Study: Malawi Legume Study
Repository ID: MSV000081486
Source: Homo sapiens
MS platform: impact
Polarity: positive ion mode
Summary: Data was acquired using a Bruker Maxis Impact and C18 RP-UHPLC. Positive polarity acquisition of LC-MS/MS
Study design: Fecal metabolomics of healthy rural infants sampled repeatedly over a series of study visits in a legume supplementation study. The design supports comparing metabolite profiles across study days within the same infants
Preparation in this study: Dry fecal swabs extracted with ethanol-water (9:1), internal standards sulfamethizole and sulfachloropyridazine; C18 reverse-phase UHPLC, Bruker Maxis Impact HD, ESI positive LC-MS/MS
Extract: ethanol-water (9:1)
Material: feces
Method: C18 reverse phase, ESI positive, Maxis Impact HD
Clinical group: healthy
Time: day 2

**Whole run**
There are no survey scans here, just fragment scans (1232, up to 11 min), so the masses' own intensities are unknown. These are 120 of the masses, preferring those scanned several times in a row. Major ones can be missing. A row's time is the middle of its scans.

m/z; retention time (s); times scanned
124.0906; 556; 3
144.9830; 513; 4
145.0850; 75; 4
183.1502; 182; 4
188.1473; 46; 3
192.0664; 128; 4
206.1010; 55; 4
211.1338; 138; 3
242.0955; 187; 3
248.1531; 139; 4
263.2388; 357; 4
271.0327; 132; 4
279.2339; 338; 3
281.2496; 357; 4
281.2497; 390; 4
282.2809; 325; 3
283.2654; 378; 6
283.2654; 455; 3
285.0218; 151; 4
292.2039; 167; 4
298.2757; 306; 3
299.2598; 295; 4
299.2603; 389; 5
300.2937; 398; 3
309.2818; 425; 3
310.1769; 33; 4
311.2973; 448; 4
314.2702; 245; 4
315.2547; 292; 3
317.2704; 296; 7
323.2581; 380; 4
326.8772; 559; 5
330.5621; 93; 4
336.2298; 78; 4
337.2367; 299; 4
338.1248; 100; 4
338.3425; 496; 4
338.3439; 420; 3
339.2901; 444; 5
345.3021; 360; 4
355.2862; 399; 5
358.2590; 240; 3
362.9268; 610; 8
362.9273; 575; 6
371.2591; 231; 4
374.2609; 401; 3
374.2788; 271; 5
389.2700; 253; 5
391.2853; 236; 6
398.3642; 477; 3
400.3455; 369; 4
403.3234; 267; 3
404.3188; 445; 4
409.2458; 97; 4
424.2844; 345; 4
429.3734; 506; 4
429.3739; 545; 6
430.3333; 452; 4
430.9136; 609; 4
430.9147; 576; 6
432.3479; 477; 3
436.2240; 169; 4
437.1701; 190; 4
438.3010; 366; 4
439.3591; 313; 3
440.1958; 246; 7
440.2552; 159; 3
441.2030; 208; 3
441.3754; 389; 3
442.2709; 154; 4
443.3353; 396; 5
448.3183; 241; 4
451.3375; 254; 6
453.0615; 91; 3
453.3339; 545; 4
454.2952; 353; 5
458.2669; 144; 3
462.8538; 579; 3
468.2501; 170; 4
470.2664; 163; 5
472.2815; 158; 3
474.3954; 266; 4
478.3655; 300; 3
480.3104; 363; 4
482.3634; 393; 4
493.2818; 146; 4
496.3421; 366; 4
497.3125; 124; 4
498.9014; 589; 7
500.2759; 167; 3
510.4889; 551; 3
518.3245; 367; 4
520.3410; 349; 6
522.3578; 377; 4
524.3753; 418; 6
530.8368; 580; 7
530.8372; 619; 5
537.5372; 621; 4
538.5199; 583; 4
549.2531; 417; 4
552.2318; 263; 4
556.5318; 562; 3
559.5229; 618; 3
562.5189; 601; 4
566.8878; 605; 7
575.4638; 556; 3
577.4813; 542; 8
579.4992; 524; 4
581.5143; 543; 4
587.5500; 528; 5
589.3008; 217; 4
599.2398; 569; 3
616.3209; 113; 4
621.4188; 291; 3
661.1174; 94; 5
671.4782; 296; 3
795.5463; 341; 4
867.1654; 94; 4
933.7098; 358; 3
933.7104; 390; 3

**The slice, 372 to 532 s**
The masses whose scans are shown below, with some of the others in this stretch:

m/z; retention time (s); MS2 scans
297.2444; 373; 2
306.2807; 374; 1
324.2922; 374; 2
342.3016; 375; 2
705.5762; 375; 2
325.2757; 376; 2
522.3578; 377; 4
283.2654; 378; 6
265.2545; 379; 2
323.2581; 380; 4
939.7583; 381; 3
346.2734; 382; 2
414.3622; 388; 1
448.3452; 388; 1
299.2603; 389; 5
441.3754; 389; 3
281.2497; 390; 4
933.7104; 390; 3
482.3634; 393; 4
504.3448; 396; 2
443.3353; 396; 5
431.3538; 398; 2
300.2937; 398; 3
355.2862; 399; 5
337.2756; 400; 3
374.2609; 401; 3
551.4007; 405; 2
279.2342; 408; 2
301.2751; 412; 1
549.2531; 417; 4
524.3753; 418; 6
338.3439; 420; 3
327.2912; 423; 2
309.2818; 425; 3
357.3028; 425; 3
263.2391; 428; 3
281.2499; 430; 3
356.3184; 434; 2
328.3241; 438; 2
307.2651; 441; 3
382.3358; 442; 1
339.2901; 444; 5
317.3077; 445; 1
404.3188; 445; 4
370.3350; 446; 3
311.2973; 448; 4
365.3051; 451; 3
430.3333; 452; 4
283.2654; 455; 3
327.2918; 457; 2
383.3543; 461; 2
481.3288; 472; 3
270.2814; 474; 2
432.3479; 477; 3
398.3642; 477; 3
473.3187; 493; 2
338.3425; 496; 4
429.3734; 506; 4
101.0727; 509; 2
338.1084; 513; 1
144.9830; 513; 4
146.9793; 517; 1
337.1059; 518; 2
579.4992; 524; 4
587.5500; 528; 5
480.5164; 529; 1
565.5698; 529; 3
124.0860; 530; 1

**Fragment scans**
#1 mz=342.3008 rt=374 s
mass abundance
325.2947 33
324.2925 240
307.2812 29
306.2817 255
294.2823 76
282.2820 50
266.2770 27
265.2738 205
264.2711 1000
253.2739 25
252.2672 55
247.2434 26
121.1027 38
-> C20H39NO3, [M+H]+: Cer 18:1;O2/2:0 or an isomer (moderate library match). Class: ceramide.
Annotated peaks:
121.1027: C9H13+
247.2434: C18H31+
252.2672: C17H34N+ (loss of C3H6O3)
264.2711: C18H34N+ (loss of C2H6O3)
282.2820: C18H36NO+ (loss of C2H4O2)
294.2823: C19H36NO+ (loss of CH4O2)
306.2817: C20H36NO+ (loss of 2 H2O)
324.2925: C20H38NO2+ (loss of H2O)

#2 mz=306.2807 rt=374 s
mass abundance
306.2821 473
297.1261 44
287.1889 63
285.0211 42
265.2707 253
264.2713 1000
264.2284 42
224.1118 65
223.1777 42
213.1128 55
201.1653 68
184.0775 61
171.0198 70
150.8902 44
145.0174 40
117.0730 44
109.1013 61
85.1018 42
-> Appears at about the same time as scan 1, and the two masses fit one molecule, C20H39NO3, as [M+H]+ there and [M+H-2H2O]+ here. The ion is then C20H36NO+.
Annotated peaks:
85.1018: C6H13+
109.1013: C8H13+
264.2713: C18H34N+ (loss of C2H2O)
306.2821: C20H36NO+ precursor

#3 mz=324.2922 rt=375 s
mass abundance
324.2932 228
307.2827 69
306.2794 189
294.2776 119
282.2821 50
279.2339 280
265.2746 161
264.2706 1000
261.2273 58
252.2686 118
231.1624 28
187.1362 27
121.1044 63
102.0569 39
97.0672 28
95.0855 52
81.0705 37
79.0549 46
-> Elutes with scan 1, and together they fit one molecule, C20H39NO3, as [M+H]+ there and [M+H-H2O]+ here. The ion is then C20H38NO2+.
Annotated peaks:
79.0549: C6H7+
95.0855: C7H11+
252.2686: C17H34N+ (loss of C3H4O2)
264.2706: C18H34N+ (loss of C2H4O2)
279.2339: C18H31O2+ (loss of C2H7N)
282.2821: C18H36NO+ (loss of C2H2O)
294.2776: C19H36NO+ (loss of CH2O)
306.2794: C20H36NO+ (loss of H2O)
324.2932: C20H38NO2+ precursor

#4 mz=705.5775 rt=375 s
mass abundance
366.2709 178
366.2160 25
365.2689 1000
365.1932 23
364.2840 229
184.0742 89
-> Comes out with scan 1, and the two masses fit one molecule, C20H39NO3, as [M+H]+ there and [2M+Na]+ here. So this ion is probably C40H78N2NaO6+.

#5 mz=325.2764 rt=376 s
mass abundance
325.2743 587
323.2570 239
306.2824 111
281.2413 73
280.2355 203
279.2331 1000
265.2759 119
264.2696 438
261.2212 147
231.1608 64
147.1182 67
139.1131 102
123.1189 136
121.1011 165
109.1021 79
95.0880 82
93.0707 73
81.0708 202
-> Best ion formula, uncertain: C20H37O3+. (p = 0.82).
Annotated peaks:
81.0708: C6H9+
93.0707: C7H9+
109.1021: C8H13+
121.1011: C9H13+
123.1189: C9H15+
139.1131: C9H15O+
147.1182: C11H15+
261.2212: C18H29O+
279.2331: C18H31O2+ (loss of C2H6O)
325.2743: C20H37O3+ precursor

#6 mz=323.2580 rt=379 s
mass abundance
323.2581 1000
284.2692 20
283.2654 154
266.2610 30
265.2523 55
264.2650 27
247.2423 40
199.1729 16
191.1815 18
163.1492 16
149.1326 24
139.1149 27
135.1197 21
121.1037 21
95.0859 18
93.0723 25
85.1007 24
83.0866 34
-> Best ion formula, uncertain: C18H36NaO3+. (p = 0.85).
Annotated peaks:
83.0866: C6H11+
85.1007: C6H13+
95.0859: C7H11+
121.1037: C9H13+
163.1492: C12H19+
283.2654: C18H35O2+ (loss of HNaO)
323.2581: C18H36NaO3+ precursor

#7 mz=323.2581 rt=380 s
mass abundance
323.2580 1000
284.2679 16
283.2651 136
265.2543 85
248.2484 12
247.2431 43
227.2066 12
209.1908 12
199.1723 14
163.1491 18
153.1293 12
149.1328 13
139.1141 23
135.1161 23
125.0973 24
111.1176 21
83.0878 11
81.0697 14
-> Best ion formula, uncertain: C18H36NaO3+. (p = 0.85).
Annotated peaks:
83.0878: C6H11+
111.1176: C8H15+
125.0973: C8H13O+
139.1141: C9H15O+
153.1293: C10H17O+
163.1491: C12H19+
199.1723: C12H23O2+
283.2651: C18H35O2+ (loss of HNaO)
323.2580: C18H36NaO3+ precursor

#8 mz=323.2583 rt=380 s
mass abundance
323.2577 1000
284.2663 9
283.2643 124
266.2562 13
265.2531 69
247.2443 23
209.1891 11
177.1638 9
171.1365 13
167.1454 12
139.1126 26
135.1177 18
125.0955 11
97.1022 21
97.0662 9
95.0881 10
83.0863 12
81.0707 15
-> Best ion formula, uncertain: C18H36NaO3+. (p = 0.85).
Annotated peaks:
81.0707: C6H9+
83.0863: C6H11+
97.0662: C6H9O+
97.1022: C7H13+
135.1177: C10H15+
139.1126: C9H15O+
167.1454: C11H19O+
247.2443: C18H31+
283.2643: C18H35O2+ (loss of HNaO)
323.2577: C18H36NaO3+ precursor

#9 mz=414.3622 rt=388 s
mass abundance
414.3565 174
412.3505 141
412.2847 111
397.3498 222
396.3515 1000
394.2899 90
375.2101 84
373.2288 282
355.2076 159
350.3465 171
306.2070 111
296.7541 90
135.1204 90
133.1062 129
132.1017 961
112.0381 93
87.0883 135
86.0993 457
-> Ion formula C24H48NO4+; adduct and structure open. (p = 0.91).
Annotated peaks:
112.0381: C5H6NO2+
132.1017: C6H14NO2+
350.3465: C23H44NO+ (loss of CH2O2 + H2O)
396.3515: C24H46NO3+ (loss of H2O)
414.3565: C24H48NO4+ precursor

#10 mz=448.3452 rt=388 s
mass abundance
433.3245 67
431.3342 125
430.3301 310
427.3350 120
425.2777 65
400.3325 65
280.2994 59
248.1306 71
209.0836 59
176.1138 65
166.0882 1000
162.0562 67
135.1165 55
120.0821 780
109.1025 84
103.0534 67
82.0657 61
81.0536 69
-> Ion formula C27H46NO4+; adduct and structure open. (p = 0.99). Likely class: Carboxylic acids and derivatives.
Annotated peaks:
82.0657: C5H8N+
103.0534: C8H7+
109.1025: C8H13+
120.0821: C8H10N+
135.1165: C10H15+
162.0562: C9H8NO2+
166.0882: C9H12NO2+
209.0836: C11H13O4+
248.1306: C14H18NO3+
280.2994: C19H38N+
430.3301: C27H44NO3+ (loss of H2O)

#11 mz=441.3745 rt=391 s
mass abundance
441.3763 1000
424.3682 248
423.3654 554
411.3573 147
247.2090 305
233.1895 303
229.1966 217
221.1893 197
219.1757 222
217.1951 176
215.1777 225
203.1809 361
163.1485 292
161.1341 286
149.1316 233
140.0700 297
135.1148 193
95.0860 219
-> Ion formula C30H49O2+; adduct and structure open. (p = 1.00).
Annotated peaks:
95.0860: C7H11+
149.1316: C11H17+
161.1341: C12H17+
163.1485: C12H19+
203.1809: C15H23+
217.1951: C16H25+
219.1757: C15H23O+
221.1893: C15H25O+
229.1966: C17H25+
233.1895: C16H25O+
247.2090: C17H27O+
423.3654: C30H47O+ (loss of H2O)
441.3763: C30H49O2+ precursor

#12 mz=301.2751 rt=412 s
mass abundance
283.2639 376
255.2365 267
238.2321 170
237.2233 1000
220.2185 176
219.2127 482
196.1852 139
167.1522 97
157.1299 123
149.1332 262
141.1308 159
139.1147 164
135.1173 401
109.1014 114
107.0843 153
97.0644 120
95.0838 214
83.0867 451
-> Likely formula C18H36O3 ([M+H]+, ion C18H37O3+). (p = 0.93). Likely class: Fatty Acyls.
Structure candidates for C18H36O3 [M+H]+, most likely first:
ethyl 10-hydroxyhexadecanoate, CCCCCCC(O)CCCCCCCCC(=O)OCC, p=0.06
ethyl 11-hydroxyhexadecanoate, CCCCCC(O)CCCCCCCCCC(=O)OCC, p=0.05
ethyl 16-hydroxyhexadecanoate, CCOC(=O)CCCCCCCCCCCCCCCO, p=0.04
other, p=0.85
Annotated peaks:
83.0867: C6H11+
97.0644: C6H9O+
107.0843: C8H11+
109.1014: C8H13+
135.1173: C10H15+
149.1332: C11H17+
219.2127: C16H27+
237.2233: C16H29O+
283.2639: C18H35O2+ (loss of H2O)

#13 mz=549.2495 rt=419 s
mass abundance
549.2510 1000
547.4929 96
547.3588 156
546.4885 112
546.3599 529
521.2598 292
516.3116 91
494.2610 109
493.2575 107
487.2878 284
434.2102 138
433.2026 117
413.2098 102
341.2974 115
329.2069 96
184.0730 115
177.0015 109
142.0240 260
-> Neutral losses: CO to 521.2598. No confident formula. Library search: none.

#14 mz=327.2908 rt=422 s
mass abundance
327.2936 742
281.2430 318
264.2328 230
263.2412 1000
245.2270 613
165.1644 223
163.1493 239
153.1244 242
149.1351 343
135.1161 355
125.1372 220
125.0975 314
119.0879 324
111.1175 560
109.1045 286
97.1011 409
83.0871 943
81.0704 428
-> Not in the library, but it fragments like FA 18:2 ethyl ester offset by +18.0106 = +H2O. That gives C20H39O3+. The formula is firmer than the structure.
Annotated peaks:
81.0704: C6H9+
83.0871: C6H11+
97.1011: C7H13+
111.1175: C8H15+
119.0879: C9H11+
125.0975: C8H13O+
135.1161: C10H15+
149.1351: C11H17+
163.1493: C12H19+
165.1644: C12H21+
245.2270: C18H29+
263.2412: C18H31O+
327.2936: C20H39O3+ precursor

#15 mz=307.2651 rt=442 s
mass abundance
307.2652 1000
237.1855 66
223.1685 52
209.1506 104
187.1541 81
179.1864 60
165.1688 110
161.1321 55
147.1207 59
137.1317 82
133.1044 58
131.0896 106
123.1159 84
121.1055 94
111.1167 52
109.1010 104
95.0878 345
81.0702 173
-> Ion formula C20H35O2+; adduct and structure open. (p = 0.98).
Annotated peaks:
81.0702: C6H9+
95.0878: C7H11+
109.1010: C8H13+
111.1167: C8H15+
123.1159: C9H15+
137.1317: C10H17+
161.1321: C12H17+
223.1685: C14H23O2+ (loss of C6H12)
237.1855: C15H25O2+ (loss of C5H10)
307.2652: C20H35O2+ precursor

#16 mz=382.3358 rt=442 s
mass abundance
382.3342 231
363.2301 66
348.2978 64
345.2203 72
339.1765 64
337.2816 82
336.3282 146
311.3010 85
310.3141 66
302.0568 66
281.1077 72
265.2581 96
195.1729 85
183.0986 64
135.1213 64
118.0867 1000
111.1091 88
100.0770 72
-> Likely formula C23H43NO3 ([M+H]+, ion C23H44NO3+). (p = 0.92).
Annotated peaks:
100.0770: C5H10NO+
118.0867: C5H12NO2+
310.3141: C20H40NO+ (loss of C3H4O2)
336.3282: C22H42NO+ (loss of CH2O2)
382.3342: C23H44NO3+ precursor

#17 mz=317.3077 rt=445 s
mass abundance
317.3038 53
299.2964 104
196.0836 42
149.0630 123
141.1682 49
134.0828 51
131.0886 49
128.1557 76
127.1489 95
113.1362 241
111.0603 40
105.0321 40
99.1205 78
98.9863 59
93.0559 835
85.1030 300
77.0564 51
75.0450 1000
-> [M+H]+ of MG O-16:0, C19H40O3. (p = 0.90).
Annotated peaks:
75.0450: C3H7O2+
85.1030: C6H13+
93.0559: C3H9O3+
127.1489: C9H19+
299.2964: C19H39O2+ (loss of H2O)
317.3038: C19H41O3+ precursor

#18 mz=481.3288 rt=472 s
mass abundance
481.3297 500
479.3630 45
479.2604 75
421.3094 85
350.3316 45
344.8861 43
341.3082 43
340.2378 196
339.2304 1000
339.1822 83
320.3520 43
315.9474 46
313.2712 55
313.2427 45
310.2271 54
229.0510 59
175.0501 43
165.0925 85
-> Ranked ion formulas (unconfirmed): C26H45N2O6+, score 0.14. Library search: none.

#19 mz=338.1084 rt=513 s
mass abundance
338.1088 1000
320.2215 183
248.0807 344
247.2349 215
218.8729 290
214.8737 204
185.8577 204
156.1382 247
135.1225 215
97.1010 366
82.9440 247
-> Best ion formula, uncertain: C18H18NaO5+. The selected precursor is its M+1 isotope peak.

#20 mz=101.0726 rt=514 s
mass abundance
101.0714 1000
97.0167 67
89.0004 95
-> Ion formula C4H9N2O+; adduct and structure open. A better scan would help confirm this.

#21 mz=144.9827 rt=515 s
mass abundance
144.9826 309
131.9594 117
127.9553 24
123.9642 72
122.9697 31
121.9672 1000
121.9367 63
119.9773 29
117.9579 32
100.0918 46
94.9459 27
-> Likely inorganic or metal-containing ion. (p = 0.80)

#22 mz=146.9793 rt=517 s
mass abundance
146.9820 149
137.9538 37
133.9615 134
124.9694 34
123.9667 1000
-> Likely inorganic or metal-containing ion. (p = 0.80)

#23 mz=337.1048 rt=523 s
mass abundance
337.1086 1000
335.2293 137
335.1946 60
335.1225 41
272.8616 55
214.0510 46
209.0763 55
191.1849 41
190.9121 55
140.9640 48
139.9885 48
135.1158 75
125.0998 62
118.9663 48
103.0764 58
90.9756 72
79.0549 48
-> Best ion formula, uncertain: C18H18NaO5+. A better scan would help confirm this.

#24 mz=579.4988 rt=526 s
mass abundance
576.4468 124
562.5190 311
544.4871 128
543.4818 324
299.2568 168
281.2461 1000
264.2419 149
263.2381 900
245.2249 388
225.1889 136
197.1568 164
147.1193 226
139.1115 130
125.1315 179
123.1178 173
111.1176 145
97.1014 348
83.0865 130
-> Best ion formula, uncertain: C36H67O5+. (p = 0.79).
Structure candidates for C36H66O5 [M+H]+, most likely first:
CCCCCCC(O)CC=CCCCCCCCC(=O)OC(CC=CCCCCCCCC(=O)O)CCCCCC, p=0.12
CCCCCCC(O)CC=CCCCCCCCC(=O)OC(=O)CCCCCCCC=CCC(O)CCCCCC, p=0.07
CCCCCC=CCC(CCCCCCCCC(=O)O)OC(CC=CCCCCC)CCCCCCCCC(=O)O, p=0.06
CCCCCC=CCCC(CCCCCCCC(=O)O)OC(CCC=CCCCCC)CCCCCCCC(=O)O, p=0.05
other, p=0.70
Annotated peaks:
83.0865: C6H11+
97.1014: C7H13+
111.1176: C8H15+
123.1178: C9H15+
125.1315: C9H17+
139.1115: C9H15O+
147.1193: C11H15+
197.1568: C12H21O2+
245.2249: C18H29+
263.2381: C18H31O+
281.2461: C18H33O2+
299.2568: C18H35O3+
543.4818: C36H63O3+ (loss of 2 H2O)

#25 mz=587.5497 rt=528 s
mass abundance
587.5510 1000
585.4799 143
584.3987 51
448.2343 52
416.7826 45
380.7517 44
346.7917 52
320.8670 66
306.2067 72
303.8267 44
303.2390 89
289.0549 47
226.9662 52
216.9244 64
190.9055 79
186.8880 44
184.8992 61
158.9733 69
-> Best ion formula, uncertain: C36H72N2NaO2+. This ion alone may not settle the call.

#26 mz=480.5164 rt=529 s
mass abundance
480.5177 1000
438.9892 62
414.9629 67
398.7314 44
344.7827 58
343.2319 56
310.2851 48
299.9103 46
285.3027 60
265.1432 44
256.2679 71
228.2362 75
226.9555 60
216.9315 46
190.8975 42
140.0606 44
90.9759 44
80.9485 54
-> Best ion formula, uncertain: C32H66NO+. A better scan would help confirm this.

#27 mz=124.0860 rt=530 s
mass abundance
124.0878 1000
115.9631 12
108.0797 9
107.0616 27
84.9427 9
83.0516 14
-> Best ion formula, uncertain: C6H10N3+. A better scan would help confirm this.

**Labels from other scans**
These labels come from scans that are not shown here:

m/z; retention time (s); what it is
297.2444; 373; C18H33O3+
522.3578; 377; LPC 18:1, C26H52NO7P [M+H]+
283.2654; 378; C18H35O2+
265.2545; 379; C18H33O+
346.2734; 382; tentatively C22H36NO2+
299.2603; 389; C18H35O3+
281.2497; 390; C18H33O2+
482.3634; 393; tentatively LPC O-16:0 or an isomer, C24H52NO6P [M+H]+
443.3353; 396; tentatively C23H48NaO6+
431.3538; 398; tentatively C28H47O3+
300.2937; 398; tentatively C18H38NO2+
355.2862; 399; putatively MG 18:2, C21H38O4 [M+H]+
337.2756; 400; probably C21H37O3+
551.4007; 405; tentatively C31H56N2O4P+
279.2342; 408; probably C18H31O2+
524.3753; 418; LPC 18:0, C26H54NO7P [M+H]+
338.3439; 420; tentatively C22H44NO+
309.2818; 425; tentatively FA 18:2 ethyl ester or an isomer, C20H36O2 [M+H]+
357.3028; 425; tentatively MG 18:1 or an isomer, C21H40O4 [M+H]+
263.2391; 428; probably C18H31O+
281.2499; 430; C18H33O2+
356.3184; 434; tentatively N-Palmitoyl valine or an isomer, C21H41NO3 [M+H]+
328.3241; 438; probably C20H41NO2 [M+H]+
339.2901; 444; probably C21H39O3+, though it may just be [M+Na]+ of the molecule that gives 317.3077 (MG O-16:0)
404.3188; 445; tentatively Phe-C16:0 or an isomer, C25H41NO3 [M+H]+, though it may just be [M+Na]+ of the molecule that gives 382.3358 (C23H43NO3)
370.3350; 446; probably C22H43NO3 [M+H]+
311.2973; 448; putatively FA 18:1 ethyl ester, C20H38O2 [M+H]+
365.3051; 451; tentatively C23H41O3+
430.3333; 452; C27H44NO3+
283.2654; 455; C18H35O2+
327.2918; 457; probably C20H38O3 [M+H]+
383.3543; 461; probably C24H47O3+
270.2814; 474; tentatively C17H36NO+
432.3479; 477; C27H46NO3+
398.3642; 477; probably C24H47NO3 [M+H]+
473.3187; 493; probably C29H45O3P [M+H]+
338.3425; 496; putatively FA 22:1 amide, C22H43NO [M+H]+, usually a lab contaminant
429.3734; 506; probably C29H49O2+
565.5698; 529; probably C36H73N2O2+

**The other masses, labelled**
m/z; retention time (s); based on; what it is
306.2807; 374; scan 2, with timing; probably [M+H-2H2O]+ of the molecule that gives 342.3016 (tentatively Cer 18:1;O2/2:0 or an isomer)
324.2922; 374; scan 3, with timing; probably [M+H-H2O]+ of the molecule that gives 342.3016 (tentatively Cer 18:1;O2/2:0 or an isomer)
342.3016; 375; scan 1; tentatively Cer 18:1;O2/2:0 or an isomer, C20H39NO3 [M+H]+
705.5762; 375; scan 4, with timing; probably [2M+Na]+ of the molecule that gives 342.3016 (tentatively Cer 18:1;O2/2:0 or an isomer)
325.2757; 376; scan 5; tentatively C20H37O3+
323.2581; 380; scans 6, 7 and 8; tentatively C18H36NaO3+
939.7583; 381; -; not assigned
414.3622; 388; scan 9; C24H48NO4+
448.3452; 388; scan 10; C27H46NO4+
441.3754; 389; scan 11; C30H49O2+
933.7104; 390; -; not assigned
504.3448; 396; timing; probably [M+Na]+ of the molecule that gives 482.3634 (tentatively LPC O-16:0 or an isomer)
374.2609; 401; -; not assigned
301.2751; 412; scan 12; probably C18H36O3 [M+H]+
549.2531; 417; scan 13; not assigned
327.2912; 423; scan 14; C20H39O3+
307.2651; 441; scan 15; C20H35O2+
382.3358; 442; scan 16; probably C23H43NO3 [M+H]+
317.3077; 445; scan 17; MG O-16:0, C19H40O3 [M+H]+
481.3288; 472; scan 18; not assigned
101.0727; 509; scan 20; probably C4H9N2O+
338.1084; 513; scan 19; perhaps an isotope peak of C18H18NaO5+
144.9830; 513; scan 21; probably an inorganic or metal-containing ion
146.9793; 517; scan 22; probably an inorganic or metal-containing ion
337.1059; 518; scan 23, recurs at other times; tentatively C18H18NaO5+ (perhaps background, or a peak's tail)
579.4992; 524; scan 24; tentatively C36H67O5+
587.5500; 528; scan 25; tentatively C36H72N2NaO2+
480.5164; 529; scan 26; tentatively C32H66NO+
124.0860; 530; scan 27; tentatively C6H10N3+

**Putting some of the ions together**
- At 375 s, 4 masses probably come from one molecule, tentatively Cer 18:1;O2/2:0 or an isomer (C20H39NO3): 342.3016 [M+H]+, 324.2922 [M+H-H2O]+, 306.2807 [M+H-2H2O]+ and 705.5762 [2M+Na]+.
- At 393 s, 2 masses probably come from one molecule, tentatively LPC O-16:0 or an isomer (C24H52NO6P): 482.3634 [M+H]+ and 504.3448 [M+Na]+.